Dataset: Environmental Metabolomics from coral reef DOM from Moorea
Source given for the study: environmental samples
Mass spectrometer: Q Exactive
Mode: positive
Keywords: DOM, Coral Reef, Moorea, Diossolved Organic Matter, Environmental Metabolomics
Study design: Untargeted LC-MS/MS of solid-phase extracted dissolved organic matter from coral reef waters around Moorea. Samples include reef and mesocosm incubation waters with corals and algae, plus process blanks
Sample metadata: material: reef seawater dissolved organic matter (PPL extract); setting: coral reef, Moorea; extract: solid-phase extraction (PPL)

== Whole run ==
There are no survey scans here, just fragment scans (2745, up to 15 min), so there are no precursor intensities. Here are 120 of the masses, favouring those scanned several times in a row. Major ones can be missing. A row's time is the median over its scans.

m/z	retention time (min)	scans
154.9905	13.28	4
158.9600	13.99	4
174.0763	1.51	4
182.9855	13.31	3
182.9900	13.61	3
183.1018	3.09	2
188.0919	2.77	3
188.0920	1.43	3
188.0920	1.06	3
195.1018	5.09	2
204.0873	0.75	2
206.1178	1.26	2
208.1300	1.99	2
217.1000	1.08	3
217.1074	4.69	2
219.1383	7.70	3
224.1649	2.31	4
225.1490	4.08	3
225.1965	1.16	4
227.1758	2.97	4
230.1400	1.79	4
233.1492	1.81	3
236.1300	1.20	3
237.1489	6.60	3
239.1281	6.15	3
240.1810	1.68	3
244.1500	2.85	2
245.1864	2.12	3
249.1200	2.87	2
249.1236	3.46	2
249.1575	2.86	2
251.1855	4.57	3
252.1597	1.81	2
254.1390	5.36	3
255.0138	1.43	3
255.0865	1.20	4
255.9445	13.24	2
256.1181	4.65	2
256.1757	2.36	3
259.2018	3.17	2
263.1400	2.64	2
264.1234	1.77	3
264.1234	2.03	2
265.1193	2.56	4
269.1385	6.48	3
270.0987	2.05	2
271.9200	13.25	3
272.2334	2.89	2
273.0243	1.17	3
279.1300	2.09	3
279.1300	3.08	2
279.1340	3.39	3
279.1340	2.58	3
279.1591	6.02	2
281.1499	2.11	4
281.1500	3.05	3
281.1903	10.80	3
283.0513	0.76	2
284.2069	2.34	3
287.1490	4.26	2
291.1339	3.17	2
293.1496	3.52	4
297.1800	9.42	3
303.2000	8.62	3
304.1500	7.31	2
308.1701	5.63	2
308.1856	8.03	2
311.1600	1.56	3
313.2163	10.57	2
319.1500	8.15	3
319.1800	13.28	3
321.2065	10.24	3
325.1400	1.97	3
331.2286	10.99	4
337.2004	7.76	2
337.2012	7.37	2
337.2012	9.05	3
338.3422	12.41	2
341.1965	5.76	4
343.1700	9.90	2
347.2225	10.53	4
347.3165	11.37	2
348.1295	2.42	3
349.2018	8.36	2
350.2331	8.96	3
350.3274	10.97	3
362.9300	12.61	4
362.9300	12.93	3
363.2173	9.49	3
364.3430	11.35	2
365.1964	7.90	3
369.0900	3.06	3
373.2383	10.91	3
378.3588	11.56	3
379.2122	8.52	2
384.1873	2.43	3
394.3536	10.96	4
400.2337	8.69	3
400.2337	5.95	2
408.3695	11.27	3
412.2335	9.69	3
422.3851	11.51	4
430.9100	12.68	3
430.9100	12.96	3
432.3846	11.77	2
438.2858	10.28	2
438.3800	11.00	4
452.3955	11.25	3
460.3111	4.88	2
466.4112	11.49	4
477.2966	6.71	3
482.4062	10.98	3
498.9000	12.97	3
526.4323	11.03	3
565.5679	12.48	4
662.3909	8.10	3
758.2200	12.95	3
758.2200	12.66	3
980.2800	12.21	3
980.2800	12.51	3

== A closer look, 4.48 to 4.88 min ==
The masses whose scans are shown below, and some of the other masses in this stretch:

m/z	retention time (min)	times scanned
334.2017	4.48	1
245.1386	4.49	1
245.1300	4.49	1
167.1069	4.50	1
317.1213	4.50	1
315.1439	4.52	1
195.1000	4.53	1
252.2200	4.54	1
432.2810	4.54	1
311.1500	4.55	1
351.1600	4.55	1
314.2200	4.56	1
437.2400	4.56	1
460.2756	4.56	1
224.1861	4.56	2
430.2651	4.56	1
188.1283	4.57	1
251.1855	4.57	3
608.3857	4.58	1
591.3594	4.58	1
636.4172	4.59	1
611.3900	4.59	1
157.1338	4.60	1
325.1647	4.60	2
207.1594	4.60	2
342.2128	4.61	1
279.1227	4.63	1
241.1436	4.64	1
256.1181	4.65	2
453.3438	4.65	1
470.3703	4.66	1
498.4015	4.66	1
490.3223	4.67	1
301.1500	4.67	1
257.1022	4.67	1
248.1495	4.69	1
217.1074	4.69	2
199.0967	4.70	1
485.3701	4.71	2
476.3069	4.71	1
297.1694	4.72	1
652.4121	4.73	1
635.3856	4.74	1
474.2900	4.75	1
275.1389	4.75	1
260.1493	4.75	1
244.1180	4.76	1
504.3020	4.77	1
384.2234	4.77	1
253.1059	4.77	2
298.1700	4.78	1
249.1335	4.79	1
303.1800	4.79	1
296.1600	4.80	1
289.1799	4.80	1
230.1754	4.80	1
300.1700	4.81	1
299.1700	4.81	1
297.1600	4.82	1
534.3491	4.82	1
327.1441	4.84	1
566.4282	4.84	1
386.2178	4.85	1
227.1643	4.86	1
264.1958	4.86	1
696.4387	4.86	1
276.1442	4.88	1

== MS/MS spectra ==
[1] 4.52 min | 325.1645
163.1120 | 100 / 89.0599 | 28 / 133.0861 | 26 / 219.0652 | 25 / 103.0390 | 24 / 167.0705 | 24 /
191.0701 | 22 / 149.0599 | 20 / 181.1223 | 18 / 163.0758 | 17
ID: Mass differences fit C6H10O5 to 163.1120. Small ions: 167.0705 C9H11O3+, 163.1120 C11H15O+, 133.0861 C6H13O3+, 103.0390 C4H7O3+, 89.0599 C4H9O2+. Tentative formulas, best first: C17H25O6+ 0.40.

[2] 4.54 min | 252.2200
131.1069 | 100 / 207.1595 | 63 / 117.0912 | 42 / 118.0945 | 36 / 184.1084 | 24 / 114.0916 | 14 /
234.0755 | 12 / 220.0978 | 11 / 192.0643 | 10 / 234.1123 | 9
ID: Not annotated.

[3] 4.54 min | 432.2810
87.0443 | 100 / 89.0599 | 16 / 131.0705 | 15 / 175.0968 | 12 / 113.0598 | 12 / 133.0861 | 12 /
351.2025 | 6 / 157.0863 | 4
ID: Assigned ions: 131.0705 C6H11O3+, 89.0599 C4H9O2+, 87.0443 C4H7O2+. [M+NH4]+ of C18H38O10, probably Nonaethylene glycol, OCCOCCOCCOCCOCCOCCOCCOCCOCCO. Estimated probability 0.79. Class: Organooxygen compounds.
Ranked candidates for C18H38O10 [M+NH4]+:
- Nonaethylene glycol, OCCOCCOCCOCCOCCOCCOCCOCCOCCO 79%
- other 21%

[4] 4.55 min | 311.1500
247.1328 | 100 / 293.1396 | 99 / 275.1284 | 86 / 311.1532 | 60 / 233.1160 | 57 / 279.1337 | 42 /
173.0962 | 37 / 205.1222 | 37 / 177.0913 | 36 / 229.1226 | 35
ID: Mass differences fit H2O to 293.1396, 2 H2O to 275.1284, CH2O2 + H2O to 247.1328. Tentative formulas, best first: C16H23O6+ 0.74. Top candidate: [M+H]+ of C16H22O6. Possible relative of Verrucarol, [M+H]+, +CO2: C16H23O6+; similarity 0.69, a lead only.

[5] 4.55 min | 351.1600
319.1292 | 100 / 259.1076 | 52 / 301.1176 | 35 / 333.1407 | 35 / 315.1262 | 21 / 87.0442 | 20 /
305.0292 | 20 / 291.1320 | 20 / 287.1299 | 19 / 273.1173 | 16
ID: Small ions: 87.0442 C4H7O2+.

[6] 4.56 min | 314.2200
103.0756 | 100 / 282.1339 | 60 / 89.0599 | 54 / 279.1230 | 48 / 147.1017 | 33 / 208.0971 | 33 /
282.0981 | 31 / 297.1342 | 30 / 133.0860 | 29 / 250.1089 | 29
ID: Small ions: 103.0756 C5H11O2+, 89.0599 C4H9O2+.

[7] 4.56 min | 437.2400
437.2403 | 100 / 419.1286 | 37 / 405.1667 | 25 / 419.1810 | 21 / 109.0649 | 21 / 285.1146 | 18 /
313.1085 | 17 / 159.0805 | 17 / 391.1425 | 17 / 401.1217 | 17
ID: Small ions: 109.0649 C7H9O+.

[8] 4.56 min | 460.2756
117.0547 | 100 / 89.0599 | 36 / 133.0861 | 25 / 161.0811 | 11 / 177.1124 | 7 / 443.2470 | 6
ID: [M+NH4]+ of C19H38O11, probably COC(=O)COCCOCCOCCOCCOCCOCCOCCOCCO. Estimated probability 0.74.
Ranked candidates for C19H38O11 [M+NH4]+:
- COC(=O)COCCOCCOCCOCCOCCOCCOCCOCCO 74%
- O=C(O)CCOCCOCCOCCOCCOCCOCCOCCOCCO 5%
- other 21%

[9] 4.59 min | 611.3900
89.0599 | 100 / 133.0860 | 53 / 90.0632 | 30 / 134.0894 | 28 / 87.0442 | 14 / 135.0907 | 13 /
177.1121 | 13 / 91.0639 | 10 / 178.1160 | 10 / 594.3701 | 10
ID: Small ions: 133.0860 C6H13O3+, 89.0599 C4H9O2+, 87.0442 C4H7O2+.

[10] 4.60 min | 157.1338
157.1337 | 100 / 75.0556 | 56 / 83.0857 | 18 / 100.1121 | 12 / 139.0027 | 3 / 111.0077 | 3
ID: Tentatively 1-cyclohexyl-3-methylurea, CNC(=O)NC1CCCCC1 (C8H16N2O, [M+H]+). Estimated probability 0.61.
Ranked candidates for C8H16N2O [M+H]+:
- 1-cyclohexyl-3-methylurea, CNC(=O)NC1CCCCC1 61%
- other 39%

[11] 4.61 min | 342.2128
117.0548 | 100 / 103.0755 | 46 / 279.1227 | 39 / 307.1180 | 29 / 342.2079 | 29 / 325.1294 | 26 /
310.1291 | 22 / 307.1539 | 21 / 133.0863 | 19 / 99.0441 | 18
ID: Assigned ions: 117.0548 C5H9O3+, 103.0755 C5H11O2+. Likely formula C14H28O8 ([M+NH4]+, ion C14H32NO8+).

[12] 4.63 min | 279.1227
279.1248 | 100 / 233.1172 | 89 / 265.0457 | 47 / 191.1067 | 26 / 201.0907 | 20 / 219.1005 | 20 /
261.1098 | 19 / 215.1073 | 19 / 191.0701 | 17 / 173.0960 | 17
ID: Mass differences fit CH2O2 to 233.1172, C2H4O2 to 219.1005, CH2O2 + H2O to 215.1073. Likely formula C15H18O5 ([M+H]+, ion C15H19O5+). Estimated probability 0.79.

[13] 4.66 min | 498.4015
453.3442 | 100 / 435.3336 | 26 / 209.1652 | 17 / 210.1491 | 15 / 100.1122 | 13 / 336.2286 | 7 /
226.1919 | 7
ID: Mass differences fit C2H7N to 453.3442. Best ion formula, uncertain: C25H56NO8+. This spectrum alone may not be enough to confirm it.

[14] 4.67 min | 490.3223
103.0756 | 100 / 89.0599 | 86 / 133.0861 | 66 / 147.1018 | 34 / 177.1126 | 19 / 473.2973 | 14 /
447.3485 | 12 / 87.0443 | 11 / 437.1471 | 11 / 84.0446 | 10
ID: [M+NH4]+ of C21H44O11, probably COCCOCCOCCOCCOCCOCCOCCOCCOCCOCCO. Estimated probability 0.71.
Ranked candidates for C21H44O11 [M+NH4]+:
- COCCOCCOCCOCCOCCOCCOCCOCCOCCOCCO 71%
- other 29%

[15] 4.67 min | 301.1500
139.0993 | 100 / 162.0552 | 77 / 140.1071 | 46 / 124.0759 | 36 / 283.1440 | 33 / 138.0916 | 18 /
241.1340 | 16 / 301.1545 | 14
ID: Small ions: 140.1071 C8H14NO+, 138.0916 C8H12NO+, 124.0759 C7H10NO+.

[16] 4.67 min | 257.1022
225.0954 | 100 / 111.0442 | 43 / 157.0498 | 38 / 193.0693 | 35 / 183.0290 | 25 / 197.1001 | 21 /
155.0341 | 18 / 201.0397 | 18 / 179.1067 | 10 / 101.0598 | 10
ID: Mass differences fit C4H8 to 201.0397, C6H10O4 to 111.0442. Assigned product ions: 183.0290 C8H7O5+, 157.0498 C7H9O4+, 155.0341 C7H7O4+, 111.0442 C6H7O2+. Best ion formula, uncertain: C12H17O6+. Estimated probability 0.72.

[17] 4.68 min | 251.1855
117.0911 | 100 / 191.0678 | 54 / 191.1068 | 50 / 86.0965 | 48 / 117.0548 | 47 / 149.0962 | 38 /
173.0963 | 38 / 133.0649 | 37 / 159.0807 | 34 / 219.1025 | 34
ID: Small ions: 117.0911 C6H13O2+, 86.0965 C5H12N+.

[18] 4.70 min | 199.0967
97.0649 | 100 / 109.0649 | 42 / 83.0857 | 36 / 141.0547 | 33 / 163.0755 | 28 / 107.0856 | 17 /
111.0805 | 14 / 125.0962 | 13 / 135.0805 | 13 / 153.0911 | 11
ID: The ion is C10H15O4+. Estimated probability 1.00.

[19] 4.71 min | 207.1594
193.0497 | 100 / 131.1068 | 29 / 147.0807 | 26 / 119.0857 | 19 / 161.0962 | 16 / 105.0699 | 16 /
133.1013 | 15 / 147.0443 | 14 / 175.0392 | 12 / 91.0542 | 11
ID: The ion is C10H23O4+. A better scan would help confirm this. Much of the strong signal is not assigned to this ion.

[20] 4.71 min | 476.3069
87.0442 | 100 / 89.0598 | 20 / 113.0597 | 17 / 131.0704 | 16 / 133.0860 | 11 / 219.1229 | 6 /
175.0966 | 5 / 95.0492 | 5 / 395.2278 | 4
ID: Peaks explained: 89.0598 C4H9O2+, 87.0442 C4H7O2+. [M+NH4]+ of C20H42O11, probably decaethylene glycol, OCCOCCOCCOCCOCCOCCOCCOCCOCCOCCO. Estimated probability 0.73.
Ranked candidates for C20H42O11 [M+NH4]+:
- decaethylene glycol, OCCOCCOCCOCCOCCOCCOCCOCCOCCOCCO 73%
- COC(COCCOCCOCCOCCOCCOCCOCCOCCO)OC 3%
- other 24%

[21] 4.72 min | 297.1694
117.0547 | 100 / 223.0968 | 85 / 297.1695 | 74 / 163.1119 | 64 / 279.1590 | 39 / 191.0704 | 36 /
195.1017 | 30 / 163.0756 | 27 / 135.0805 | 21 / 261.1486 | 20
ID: Assigned product ions: 223.0968 C12H15O4+, 163.1119 C11H15O+, 117.0547 C5H9O3+. The ion is C16H25O5+. Estimated probability 0.99.

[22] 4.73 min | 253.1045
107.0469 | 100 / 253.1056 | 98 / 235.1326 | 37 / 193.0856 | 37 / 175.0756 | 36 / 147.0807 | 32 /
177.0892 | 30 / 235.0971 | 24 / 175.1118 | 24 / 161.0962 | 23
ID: The ion is C11H18NaO5+. Another ion of the same compound would help confirm this. Estimated probability 0.92.

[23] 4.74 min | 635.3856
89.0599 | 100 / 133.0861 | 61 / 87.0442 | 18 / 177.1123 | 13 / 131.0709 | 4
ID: Assigned ions: 177.1123 C8H17O4+, 133.0861 C6H13O3+, 131.0709 C6H11O3+, 89.0599 C4H9O2+, 87.0442 C4H7O2+. [M+H]+ of C28H58O15, probably HO-PEG14-OH, OCCOCCOCCOCCOCCOCCOCCOCCOCCOCCOCCOCCOCCOCCO. Estimated probability 0.83.
Ranked candidates for C28H58O15 [M+H]+:
- HO-PEG14-OH, OCCOCCOCCOCCOCCOCCOCCOCCOCCOCCOCCOCCOCCOCCO 83%
- other 17%

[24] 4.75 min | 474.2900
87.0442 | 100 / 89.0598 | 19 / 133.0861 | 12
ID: Likely formula C20H40O11 ([M+NH4]+, ion C20H44NO11+). Estimated probability 1.00.
Ranked candidates for C20H40O11 [M+NH4]+:
- CC(=O)OCCOCCOCCOCCOCCOCCOCCOCCOCCO (in silico) 23%
- other 77%

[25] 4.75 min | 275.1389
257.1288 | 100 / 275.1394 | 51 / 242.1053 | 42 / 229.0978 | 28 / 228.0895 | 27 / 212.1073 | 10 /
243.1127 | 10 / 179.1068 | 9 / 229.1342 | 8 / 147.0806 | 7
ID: Likely formula C15H18N2O3 ([M+H]+, ion C15H19N2O3+). Estimated probability 0.91.

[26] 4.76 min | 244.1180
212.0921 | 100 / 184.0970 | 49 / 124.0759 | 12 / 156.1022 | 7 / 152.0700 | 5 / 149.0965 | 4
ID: Likely formula C11H17NO5 ([M+H]+, ion C11H18NO5+). Estimated probability 0.96. Class: Carboxylic acids and derivatives.

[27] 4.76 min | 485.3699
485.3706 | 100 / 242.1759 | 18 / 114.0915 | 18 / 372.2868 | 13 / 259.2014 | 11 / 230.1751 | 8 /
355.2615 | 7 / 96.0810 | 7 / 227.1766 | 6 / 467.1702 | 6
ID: Assigned ions: 372.2868 C19H38N3O4+, 259.2014 C13H27N2O3+, 242.1759 C13H24NO3+, 230.1751 C12H24NO3+, 114.0915 C6H12NO+, 96.0810 C6H10N+. Best ion formula, uncertain: C25H49N4O5+. Estimated probability 0.59.

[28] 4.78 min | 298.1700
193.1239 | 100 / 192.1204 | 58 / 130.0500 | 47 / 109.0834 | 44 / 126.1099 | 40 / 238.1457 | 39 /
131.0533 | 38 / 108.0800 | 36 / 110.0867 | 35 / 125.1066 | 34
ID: Unknown.

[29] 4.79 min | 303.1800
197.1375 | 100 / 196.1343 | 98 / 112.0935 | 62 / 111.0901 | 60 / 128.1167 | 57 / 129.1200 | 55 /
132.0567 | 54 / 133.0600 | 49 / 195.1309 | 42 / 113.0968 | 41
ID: Best ion formula, uncertain: C15H27O6+. A better scan would help confirm this. Much of the strong signal is not assigned to this ion.

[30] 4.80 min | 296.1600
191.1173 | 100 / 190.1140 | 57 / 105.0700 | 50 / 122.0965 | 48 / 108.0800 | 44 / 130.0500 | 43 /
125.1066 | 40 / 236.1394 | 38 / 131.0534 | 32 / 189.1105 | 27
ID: Mass differences fit C2H4O2 to 236.1394. Small ions: 130.0500 C5H8NO3+, 122.0965 C8H12N+, 105.0700 C8H9+.

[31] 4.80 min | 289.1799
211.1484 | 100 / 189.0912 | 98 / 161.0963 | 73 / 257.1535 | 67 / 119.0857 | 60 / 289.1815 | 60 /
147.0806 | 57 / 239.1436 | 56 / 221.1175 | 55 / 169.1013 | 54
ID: Peaks explained: 211.1484 C16H19+, 189.0912 C12H13O2+. The ion is C18H25O3+. Estimated probability 1.00.

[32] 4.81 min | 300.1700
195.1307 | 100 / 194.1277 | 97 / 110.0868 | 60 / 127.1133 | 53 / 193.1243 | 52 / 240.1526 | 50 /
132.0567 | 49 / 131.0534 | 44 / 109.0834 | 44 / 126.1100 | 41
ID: No confident match or formula.

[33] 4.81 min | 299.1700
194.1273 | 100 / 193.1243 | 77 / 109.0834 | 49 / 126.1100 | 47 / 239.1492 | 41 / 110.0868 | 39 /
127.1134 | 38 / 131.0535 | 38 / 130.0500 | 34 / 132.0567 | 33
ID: Mass differences fit C2H4O2 to 239.1492. Small ions: 130.0500 C5H8NO3+.

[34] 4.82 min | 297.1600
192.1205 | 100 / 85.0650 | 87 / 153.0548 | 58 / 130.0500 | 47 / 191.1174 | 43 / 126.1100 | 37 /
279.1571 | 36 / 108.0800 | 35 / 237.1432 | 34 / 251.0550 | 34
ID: Small ions: 85.0650 C5H9O+.

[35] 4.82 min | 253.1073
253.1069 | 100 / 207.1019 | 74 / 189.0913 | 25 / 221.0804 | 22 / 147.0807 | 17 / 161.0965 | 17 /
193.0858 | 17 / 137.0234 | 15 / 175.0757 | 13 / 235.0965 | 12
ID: Likely formula C13H16O5 ([M+H]+, ion C13H17O5+). Estimated probability 0.86.

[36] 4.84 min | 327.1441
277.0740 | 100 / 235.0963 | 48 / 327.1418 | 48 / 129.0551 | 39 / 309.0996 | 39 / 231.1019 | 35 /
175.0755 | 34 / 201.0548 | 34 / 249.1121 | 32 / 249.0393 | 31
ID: Assigned product ions: 235.0963 C13H15O4+, 231.1019 C14H15O3+, 175.0755 C11H11O2+, 129.0551 C6H9O3+. Best ion formula, uncertain: C16H23O7+. Estimated probability 0.80.

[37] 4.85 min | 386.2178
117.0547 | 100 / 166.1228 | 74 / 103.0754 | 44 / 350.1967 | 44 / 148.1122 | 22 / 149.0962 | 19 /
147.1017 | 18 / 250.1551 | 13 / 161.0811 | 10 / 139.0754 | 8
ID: The ion is C19H32NO7+. Estimated probability 0.92.

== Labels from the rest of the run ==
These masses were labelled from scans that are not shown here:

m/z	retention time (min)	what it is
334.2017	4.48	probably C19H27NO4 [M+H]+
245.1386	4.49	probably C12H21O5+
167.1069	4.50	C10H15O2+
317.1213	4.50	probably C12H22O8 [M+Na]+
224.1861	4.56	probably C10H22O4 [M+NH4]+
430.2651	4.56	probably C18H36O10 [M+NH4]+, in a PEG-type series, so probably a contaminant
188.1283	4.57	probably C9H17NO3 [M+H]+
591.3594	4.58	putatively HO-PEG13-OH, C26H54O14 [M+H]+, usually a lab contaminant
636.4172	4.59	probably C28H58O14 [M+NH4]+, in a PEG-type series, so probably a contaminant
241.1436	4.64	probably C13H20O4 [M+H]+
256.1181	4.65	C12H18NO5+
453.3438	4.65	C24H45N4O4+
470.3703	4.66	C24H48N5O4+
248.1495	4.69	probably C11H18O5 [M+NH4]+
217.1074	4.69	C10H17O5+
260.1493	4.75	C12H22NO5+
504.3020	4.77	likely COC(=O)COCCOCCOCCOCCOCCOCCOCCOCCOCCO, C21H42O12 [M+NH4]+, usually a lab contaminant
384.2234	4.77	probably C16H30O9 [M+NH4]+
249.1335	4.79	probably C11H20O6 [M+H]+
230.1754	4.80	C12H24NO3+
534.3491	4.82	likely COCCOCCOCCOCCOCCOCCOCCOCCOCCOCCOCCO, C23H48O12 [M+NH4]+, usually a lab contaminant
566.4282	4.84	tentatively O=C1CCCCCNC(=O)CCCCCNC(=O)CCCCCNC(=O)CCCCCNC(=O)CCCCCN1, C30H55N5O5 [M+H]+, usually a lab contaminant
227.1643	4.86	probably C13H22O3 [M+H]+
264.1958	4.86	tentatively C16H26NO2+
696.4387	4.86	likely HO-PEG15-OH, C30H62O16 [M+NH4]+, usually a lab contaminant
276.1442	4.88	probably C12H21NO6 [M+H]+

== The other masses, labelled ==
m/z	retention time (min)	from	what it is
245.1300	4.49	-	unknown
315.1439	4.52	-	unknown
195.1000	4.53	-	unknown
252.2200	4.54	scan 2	unknown
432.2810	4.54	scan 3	likely Nonaethylene glycol, C18H38O10 [M+NH4]+, usually a lab contaminant
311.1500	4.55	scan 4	unknown
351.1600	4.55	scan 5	unknown
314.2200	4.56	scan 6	unknown
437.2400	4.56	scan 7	unknown
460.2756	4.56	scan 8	likely COC(=O)COCCOCCOCCOCCOCCOCCOCCOCCO, C19H38O11 [M+NH4]+, usually a lab contaminant
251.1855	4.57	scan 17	unknown
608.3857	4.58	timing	probably [M+NH4]+ of the molecule that gives 591.3594 (putatively HO-PEG13-OH), usually a lab contaminant
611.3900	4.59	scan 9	unknown
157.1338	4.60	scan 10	tentatively 1-cyclohexyl-3-methylurea, C8H16N2O [M+H]+, usually a lab contaminant
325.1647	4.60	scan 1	unknown
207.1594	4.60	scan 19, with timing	probably [M+H]+ of the molecule that gives 224.1861 (C10H22O4)
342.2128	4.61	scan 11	probably C14H28O8 [M+NH4]+, in a PEG-type series, so probably a contaminant
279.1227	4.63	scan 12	probably C15H18O5 [M+H]+
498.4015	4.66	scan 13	tentatively C25H56NO8+
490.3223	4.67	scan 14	likely COCCOCCOCCOCCOCCOCCOCCOCCOCCOCCO, C21H44O11 [M+NH4]+, usually a lab contaminant
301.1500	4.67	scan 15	unknown
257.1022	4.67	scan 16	tentatively C12H17O6+
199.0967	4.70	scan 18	C10H15O4+
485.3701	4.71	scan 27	tentatively C25H49N4O5+
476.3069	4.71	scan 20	likely decaethylene glycol, C20H42O11 [M+NH4]+, usually a lab contaminant
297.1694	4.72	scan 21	C16H25O5+
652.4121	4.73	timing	probably [M+NH4]+ of the molecule that gives 635.3856 (likely HO-PEG14-OH), usually a lab contaminant
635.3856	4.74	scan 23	likely HO-PEG14-OH, C28H58O15 [M+H]+, usually a lab contaminant
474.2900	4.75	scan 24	probably C20H40O11 [M+NH4]+, in a PEG-type series, so probably a contaminant
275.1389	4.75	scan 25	probably C15H18N2O3 [M+H]+
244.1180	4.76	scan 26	probably C11H17NO5 [M+H]+
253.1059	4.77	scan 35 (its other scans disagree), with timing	probably C13H16O5 [M+H]+, though it may just be [M+Na]+ of the molecule that gives 248.1495 (C11H18O5)
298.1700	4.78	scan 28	unknown
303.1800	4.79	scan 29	tentatively C15H27O6+ (the spectrum may be mixed)
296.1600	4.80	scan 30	unknown
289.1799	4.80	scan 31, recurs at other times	C18H25O3+ (perhaps background, or a peak's tail)
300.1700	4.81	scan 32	unknown
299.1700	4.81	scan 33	unknown
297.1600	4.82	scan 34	unknown
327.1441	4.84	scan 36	tentatively C16H23O7+
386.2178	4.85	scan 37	C19H32NO7+

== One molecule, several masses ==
- At 4.56 min, 2 masses probably come from one molecule, C10H22O4: 224.1861 [M+NH4]+ and 207.1594 [M+H]+.
- At 4.58 min, 2 masses probably come from one molecule, putatively HO-PEG13-OH (C26H54O14), usually a lab contaminant: 591.3594 [M+H]+ and 608.3857 [M+NH4]+.
- At 4.74 min, 2 masses probably come from one molecule, likely HO-PEG14-OH (C28H58O15), usually a lab contaminant: 635.3856 [M+H]+ and 652.4121 [M+NH4]+.